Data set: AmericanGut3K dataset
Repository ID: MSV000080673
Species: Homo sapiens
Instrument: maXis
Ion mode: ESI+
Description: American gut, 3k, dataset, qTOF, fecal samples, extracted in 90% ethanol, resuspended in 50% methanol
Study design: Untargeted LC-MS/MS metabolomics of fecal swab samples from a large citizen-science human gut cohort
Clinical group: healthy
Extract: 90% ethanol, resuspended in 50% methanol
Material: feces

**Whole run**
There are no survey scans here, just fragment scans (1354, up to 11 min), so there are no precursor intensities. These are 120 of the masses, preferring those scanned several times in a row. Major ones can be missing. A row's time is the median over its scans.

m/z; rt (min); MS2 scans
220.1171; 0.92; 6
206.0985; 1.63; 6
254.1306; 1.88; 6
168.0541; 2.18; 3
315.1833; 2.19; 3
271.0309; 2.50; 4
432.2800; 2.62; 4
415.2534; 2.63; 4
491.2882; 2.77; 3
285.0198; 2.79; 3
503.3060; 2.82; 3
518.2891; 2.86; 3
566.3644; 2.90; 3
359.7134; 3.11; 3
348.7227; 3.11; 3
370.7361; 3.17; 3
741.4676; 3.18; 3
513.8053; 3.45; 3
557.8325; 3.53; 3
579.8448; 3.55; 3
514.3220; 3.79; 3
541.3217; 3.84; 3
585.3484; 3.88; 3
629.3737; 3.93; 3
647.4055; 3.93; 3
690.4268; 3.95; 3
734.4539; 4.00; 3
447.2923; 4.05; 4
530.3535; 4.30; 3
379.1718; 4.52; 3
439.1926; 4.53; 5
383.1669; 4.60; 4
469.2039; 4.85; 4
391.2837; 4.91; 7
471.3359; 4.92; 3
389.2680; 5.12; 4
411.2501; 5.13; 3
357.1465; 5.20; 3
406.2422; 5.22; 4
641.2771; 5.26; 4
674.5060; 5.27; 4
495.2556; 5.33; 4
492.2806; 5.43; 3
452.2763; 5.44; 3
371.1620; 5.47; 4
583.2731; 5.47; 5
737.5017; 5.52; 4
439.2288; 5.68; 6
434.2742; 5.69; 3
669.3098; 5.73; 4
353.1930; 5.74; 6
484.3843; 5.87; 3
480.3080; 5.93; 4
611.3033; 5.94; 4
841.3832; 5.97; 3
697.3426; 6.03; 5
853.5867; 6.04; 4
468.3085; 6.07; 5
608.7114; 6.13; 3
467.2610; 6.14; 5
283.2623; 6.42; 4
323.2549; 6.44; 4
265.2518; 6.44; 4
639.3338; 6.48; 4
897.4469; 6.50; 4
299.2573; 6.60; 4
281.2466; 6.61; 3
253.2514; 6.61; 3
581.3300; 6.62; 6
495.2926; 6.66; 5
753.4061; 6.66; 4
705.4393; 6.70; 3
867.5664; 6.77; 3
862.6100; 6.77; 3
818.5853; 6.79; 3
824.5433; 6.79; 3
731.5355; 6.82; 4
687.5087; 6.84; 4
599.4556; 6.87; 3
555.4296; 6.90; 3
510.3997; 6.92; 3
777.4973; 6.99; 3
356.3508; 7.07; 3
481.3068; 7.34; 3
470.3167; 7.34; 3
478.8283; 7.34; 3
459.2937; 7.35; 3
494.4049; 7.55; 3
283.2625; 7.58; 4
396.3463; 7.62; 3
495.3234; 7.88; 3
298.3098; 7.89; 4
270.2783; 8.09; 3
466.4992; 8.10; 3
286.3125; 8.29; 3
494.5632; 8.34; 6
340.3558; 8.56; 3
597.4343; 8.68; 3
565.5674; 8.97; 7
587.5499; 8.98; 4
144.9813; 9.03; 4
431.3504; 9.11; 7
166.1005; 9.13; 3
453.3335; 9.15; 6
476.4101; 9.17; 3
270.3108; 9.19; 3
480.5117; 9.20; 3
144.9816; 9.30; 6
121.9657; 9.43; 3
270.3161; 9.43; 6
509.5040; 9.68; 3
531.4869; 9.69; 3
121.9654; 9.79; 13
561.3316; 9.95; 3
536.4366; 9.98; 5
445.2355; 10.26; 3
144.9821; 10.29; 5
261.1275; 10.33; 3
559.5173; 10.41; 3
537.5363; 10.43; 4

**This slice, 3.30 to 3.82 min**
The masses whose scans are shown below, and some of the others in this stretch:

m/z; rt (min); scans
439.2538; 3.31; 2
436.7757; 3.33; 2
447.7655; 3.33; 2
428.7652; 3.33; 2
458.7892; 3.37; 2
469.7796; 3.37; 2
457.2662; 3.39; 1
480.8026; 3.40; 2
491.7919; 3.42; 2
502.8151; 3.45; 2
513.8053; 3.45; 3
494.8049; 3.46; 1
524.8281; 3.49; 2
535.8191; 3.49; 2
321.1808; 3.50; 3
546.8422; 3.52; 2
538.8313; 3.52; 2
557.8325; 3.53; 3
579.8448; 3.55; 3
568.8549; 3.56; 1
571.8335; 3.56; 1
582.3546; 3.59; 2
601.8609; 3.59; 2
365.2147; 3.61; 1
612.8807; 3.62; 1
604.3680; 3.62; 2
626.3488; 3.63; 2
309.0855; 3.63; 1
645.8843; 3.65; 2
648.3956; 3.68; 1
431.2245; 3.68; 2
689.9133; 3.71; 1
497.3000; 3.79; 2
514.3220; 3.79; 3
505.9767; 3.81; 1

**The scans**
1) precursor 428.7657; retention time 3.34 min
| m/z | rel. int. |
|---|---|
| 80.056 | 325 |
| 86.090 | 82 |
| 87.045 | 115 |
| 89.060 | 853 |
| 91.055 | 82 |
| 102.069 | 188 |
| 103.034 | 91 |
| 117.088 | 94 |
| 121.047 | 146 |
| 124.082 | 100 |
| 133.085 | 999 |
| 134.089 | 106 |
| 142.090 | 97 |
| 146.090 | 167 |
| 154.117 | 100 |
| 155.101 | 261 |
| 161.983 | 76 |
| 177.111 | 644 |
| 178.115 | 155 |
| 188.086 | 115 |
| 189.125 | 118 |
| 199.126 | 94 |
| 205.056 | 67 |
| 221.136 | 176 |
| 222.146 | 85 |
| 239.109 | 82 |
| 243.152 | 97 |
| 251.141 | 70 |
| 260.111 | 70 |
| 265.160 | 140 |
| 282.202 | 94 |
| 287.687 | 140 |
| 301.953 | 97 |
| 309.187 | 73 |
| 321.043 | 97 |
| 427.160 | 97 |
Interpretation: Small ions: 89.060 C4H9O2+, 87.045 C4H7O2+.

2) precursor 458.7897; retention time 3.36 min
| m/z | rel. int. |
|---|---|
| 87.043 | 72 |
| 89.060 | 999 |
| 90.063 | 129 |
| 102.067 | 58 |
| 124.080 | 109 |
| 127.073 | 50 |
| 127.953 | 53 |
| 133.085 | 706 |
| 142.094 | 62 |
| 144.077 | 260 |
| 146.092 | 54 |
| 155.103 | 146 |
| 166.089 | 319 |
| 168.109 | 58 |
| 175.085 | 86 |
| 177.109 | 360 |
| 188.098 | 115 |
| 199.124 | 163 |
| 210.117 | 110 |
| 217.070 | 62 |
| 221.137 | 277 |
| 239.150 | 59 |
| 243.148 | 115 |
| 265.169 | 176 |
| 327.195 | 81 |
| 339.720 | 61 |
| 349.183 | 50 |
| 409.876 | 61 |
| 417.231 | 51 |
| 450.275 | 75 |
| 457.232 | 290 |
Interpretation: Small ions: 146.092 C5H12N3O2+, 89.060 C4H9O2+, 87.043 C4H7O2+.

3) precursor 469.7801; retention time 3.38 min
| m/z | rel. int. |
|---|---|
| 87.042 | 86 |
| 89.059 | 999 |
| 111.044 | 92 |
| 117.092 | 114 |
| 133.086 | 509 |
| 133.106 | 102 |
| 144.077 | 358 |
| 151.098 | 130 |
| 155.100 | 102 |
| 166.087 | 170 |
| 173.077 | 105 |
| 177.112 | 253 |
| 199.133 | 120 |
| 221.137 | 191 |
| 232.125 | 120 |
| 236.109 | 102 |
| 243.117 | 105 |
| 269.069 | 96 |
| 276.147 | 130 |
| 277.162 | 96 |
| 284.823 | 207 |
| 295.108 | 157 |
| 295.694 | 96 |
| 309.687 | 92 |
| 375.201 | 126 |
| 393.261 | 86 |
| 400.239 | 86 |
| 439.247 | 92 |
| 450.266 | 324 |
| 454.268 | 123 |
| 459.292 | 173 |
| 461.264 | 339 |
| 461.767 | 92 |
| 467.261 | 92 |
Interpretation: Small ions: 166.087 C9H12NO2+, 117.092 C6H13O2+, 111.044 C6H7O2+, 89.059 C4H9O2+.

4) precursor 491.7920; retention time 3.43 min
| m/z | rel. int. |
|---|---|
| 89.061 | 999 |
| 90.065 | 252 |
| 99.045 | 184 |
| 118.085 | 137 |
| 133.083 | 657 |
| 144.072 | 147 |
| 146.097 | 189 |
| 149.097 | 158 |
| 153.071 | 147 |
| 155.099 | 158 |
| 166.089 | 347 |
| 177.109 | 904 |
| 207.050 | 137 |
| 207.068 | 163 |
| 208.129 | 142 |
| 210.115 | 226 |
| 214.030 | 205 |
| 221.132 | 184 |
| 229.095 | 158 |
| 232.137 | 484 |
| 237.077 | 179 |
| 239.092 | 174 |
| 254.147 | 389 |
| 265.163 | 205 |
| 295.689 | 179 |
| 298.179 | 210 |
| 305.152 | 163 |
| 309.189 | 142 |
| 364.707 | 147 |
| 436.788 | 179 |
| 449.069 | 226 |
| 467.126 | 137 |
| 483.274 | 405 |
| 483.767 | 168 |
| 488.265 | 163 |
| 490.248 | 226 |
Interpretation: Small ions: 149.097 C10H13O+, 146.097 C10H12N+.

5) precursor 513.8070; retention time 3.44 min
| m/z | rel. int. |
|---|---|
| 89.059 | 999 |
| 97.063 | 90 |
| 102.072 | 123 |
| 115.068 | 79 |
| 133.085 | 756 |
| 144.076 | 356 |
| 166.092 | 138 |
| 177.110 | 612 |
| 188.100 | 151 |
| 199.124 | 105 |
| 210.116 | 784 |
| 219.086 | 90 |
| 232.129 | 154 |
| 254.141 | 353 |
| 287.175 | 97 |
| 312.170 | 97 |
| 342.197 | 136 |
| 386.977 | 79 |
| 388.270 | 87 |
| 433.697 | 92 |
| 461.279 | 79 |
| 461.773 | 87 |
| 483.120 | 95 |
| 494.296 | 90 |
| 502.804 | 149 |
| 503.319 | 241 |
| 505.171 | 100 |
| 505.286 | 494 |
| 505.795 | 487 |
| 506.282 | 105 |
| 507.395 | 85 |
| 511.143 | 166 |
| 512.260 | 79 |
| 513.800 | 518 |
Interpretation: Small ions: 144.076 C5H10N3O2+, 89.059 C4H9O2+.

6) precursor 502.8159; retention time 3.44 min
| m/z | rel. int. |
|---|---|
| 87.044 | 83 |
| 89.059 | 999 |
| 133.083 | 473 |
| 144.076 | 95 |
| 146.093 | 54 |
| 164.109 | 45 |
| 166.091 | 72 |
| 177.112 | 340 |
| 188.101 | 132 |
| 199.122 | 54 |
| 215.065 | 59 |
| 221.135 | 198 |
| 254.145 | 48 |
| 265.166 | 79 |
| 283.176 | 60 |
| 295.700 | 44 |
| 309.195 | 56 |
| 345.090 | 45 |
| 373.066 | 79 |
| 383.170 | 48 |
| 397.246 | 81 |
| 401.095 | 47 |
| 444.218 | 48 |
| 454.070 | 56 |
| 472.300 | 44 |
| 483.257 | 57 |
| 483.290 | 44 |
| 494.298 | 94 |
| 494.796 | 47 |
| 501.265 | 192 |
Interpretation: Small ions: 144.076 C5H10N3O2+, 89.059 C4H9O2+, 87.044 C4H7O2+.

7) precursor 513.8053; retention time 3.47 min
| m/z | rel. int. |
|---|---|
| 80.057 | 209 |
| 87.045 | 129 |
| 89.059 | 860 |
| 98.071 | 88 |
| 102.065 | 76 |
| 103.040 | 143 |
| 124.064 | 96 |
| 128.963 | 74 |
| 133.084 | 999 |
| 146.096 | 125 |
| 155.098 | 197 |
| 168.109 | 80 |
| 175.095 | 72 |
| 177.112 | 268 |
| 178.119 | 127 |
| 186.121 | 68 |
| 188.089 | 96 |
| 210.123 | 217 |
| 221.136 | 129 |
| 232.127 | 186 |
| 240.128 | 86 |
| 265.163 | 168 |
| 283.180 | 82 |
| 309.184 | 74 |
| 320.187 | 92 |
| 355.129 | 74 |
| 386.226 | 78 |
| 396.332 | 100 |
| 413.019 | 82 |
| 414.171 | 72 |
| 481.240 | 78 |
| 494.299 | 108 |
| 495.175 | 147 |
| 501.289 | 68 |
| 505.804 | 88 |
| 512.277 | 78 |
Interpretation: Small ions: 146.096 C10H12N+, 98.071 C4H8N3+, 89.059 C4H9O2+, 87.045 C4H7O2+.

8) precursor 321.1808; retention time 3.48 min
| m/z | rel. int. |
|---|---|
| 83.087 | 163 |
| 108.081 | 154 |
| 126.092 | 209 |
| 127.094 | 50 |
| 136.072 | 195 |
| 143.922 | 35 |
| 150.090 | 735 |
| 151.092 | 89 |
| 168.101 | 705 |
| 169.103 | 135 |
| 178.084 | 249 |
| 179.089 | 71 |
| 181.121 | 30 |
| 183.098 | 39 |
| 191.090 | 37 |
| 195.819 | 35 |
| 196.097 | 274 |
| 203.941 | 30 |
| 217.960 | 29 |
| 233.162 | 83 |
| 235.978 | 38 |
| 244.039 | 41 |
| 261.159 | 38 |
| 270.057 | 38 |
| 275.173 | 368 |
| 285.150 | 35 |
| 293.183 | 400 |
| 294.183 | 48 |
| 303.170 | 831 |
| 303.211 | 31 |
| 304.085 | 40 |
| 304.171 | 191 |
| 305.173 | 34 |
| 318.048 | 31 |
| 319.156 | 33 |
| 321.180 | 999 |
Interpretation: Losses from the precursor: H2O to 303.170. Likely formula C17H24N2O4 ([M+H]+, ion C17H25N2O4+). Estimated probability 0.89.

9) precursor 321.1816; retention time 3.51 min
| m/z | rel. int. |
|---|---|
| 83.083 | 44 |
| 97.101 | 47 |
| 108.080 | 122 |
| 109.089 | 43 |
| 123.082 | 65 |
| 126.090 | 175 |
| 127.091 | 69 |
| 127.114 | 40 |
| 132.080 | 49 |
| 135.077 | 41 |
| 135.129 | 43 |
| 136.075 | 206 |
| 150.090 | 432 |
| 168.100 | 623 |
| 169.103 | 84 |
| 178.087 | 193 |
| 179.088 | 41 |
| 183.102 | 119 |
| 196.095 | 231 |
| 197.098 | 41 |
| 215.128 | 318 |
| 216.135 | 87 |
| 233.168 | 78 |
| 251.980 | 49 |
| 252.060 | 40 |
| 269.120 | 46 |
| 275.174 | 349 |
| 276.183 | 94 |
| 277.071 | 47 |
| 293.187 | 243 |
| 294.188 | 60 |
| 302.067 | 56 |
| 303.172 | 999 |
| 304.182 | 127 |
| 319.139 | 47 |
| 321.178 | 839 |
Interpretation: Losses from the precursor: CO to 293.187, CH2O2 to 275.174. Likely formula C17H24N2O4 ([M+H]+, ion C17H25N2O4+).

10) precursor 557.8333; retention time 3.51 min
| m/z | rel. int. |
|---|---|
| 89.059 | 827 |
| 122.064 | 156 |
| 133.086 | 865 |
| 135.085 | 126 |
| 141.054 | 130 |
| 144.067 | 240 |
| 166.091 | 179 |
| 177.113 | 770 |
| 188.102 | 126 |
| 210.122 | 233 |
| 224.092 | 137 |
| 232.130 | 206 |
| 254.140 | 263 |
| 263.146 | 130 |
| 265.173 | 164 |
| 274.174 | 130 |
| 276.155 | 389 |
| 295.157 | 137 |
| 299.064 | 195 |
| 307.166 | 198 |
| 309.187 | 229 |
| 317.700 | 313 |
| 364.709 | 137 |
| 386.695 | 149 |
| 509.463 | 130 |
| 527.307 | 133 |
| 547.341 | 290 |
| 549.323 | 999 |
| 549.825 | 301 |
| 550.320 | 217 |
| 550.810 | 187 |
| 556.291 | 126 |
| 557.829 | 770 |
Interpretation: Small ions: 133.086 C6H13O3+, 89.059 C4H9O2+.

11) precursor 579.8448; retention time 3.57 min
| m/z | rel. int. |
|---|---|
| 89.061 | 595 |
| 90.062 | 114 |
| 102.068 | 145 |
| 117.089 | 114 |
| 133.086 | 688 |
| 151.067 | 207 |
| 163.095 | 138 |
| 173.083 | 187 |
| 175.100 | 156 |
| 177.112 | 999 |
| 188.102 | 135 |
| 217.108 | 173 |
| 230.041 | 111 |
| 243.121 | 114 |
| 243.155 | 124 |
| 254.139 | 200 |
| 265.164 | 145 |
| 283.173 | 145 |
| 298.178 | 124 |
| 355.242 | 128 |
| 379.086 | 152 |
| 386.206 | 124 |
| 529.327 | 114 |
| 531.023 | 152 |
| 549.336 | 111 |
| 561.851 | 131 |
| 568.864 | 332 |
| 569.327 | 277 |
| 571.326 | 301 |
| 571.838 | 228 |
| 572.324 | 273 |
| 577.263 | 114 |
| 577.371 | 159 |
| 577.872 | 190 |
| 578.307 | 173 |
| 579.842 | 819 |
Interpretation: Small ions: 133.086 C6H13O3+, 89.061 C4H9O2+.

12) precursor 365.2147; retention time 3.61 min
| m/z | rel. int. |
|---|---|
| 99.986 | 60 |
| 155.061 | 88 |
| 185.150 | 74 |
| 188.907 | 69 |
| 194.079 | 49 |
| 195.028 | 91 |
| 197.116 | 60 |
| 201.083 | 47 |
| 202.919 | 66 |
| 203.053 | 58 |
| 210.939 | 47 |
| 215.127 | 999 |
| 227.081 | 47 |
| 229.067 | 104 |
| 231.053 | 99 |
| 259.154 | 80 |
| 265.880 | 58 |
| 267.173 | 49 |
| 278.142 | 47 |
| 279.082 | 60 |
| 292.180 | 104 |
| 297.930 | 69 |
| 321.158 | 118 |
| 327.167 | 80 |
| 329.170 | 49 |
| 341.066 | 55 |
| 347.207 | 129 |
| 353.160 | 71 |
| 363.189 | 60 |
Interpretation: Candidate ion formulas, none certain: C17H33O8+ 0.43.

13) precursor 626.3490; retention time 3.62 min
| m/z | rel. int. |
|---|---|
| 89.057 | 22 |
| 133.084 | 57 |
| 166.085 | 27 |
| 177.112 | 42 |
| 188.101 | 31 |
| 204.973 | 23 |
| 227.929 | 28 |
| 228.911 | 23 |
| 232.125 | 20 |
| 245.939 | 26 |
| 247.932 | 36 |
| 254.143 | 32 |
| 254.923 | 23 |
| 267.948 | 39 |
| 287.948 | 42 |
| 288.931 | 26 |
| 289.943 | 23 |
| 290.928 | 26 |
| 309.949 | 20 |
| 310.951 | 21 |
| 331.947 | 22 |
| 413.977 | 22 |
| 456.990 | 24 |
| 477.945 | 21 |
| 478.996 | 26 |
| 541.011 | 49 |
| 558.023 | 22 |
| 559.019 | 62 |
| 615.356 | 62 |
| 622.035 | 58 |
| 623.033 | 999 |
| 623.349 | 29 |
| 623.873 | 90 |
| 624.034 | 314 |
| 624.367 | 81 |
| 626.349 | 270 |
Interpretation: Best ion formula, uncertain: C30H53NNaO11+. This ion alone may not settle the call. Some main peaks are unassigned, so the spectrum may be mixed.

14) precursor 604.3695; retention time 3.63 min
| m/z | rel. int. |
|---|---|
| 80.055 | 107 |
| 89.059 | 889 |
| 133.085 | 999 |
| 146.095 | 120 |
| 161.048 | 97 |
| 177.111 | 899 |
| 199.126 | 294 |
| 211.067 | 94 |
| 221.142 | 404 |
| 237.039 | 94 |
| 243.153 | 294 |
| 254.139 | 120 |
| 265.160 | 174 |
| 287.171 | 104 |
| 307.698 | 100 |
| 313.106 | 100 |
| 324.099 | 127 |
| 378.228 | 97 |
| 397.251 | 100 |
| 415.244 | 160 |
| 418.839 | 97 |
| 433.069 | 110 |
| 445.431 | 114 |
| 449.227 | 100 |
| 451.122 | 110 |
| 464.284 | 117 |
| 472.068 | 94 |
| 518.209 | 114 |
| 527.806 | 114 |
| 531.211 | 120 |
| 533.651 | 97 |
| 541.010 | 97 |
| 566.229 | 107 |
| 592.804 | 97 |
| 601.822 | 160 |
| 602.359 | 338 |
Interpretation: Best ion formula, uncertain: C30H54NO11+. Estimated probability 0.83.

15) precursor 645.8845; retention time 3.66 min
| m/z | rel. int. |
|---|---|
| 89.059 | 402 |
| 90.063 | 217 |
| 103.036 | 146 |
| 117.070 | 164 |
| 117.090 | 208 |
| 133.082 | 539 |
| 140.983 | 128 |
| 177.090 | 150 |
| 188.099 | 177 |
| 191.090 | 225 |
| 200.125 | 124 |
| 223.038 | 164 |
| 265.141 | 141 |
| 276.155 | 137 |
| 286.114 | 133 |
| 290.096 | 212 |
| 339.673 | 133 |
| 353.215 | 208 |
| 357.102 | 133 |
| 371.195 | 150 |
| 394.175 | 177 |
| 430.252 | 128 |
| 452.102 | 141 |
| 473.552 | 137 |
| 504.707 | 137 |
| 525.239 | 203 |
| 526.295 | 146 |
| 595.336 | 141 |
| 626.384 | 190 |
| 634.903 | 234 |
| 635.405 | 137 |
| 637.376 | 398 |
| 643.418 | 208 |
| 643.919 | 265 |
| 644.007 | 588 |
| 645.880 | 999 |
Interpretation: Small ions: 117.070 C9H9+, 89.059 C4H9O2+.

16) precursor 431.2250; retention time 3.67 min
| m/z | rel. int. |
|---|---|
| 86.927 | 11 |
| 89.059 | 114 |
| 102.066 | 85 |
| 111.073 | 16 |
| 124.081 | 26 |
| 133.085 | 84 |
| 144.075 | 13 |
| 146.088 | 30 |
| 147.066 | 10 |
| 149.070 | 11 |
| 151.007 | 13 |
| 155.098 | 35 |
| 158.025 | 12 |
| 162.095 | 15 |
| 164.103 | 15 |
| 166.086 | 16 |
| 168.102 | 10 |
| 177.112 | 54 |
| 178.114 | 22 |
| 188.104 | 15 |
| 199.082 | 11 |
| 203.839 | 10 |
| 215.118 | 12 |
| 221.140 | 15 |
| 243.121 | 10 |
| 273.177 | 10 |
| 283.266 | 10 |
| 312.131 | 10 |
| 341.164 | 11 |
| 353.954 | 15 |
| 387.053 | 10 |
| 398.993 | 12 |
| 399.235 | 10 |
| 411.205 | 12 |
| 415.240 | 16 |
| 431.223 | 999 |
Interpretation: Likely formula C19H36O9 ([M+Na]+, ion C19H36NaO9+). This ion alone may not settle the call. Estimated probability 0.87.

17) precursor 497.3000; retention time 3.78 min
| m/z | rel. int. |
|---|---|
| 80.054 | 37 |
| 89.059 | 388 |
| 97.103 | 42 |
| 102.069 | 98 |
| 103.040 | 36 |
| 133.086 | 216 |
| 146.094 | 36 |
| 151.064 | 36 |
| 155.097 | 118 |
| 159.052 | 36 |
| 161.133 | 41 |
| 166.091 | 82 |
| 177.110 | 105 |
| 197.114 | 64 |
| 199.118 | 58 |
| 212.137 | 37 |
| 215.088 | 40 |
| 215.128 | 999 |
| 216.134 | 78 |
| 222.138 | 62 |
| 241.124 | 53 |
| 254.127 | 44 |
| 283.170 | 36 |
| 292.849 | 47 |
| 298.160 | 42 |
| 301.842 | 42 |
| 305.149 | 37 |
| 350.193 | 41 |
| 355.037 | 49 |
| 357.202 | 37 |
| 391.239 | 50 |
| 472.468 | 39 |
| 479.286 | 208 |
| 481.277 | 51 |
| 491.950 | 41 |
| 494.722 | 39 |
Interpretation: Small ions: 133.086 C6H13O3+, 89.059 C4H9O2+.

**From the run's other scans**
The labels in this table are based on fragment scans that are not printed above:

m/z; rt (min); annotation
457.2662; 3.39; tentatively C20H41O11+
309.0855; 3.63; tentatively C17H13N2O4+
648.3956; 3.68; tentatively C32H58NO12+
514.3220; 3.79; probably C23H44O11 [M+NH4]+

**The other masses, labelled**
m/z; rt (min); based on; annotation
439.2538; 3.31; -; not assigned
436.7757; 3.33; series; probably a PEG-type polymer or detergent, one of a series with steps of C2H4O
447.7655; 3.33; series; probably a PEG-type polymer or detergent, one of a series with steps of C2H4O
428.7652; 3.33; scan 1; not assigned
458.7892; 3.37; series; probably a PEG-type polymer or detergent, one of a series with steps of C2H4O
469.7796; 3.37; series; probably a PEG-type polymer or detergent, one of a series with steps of C2H4O
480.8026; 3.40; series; probably a PEG-type polymer or detergent, one of a series with steps of C2H4O
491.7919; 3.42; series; probably a PEG-type polymer or detergent, one of a series with steps of C2H4O
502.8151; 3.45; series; probably a PEG-type polymer or detergent, one of a series with steps of C2H4O
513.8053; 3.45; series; probably a PEG-type polymer or detergent, one of a series with steps of C2H4O
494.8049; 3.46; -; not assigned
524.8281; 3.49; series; probably a PEG-type polymer or detergent, one of a series with steps of C2H4O
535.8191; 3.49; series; probably a PEG-type polymer or detergent, one of a series with steps of C2H4O
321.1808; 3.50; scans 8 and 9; probably C17H24N2O4 [M+H]+
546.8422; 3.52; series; probably a PEG-type polymer or detergent, one of a series with steps of C2H4O
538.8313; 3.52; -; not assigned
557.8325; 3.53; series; probably a PEG-type polymer or detergent, one of a series with steps of C2H4O
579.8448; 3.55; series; probably a PEG-type polymer or detergent, one of a series with steps of C2H4O
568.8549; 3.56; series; probably a PEG-type polymer or detergent, one of a series with steps of C2H4O
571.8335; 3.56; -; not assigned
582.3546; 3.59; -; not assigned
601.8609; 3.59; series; probably a PEG-type polymer or detergent, one of a series with steps of C2H4O
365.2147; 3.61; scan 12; not assigned
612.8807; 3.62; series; probably a PEG-type polymer or detergent, one of a series with steps of C2H4O
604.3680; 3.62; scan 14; tentatively C30H54NO11+
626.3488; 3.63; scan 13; tentatively C30H53NNaO11+ (the spectrum may be mixed)
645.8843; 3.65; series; probably a PEG-type polymer or detergent, one of a series with steps of C2H4O
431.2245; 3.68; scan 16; probably C19H36O9 [M+Na]+
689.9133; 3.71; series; probably a PEG-type polymer or detergent, one of a series with steps of C2H4O
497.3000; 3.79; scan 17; not assigned
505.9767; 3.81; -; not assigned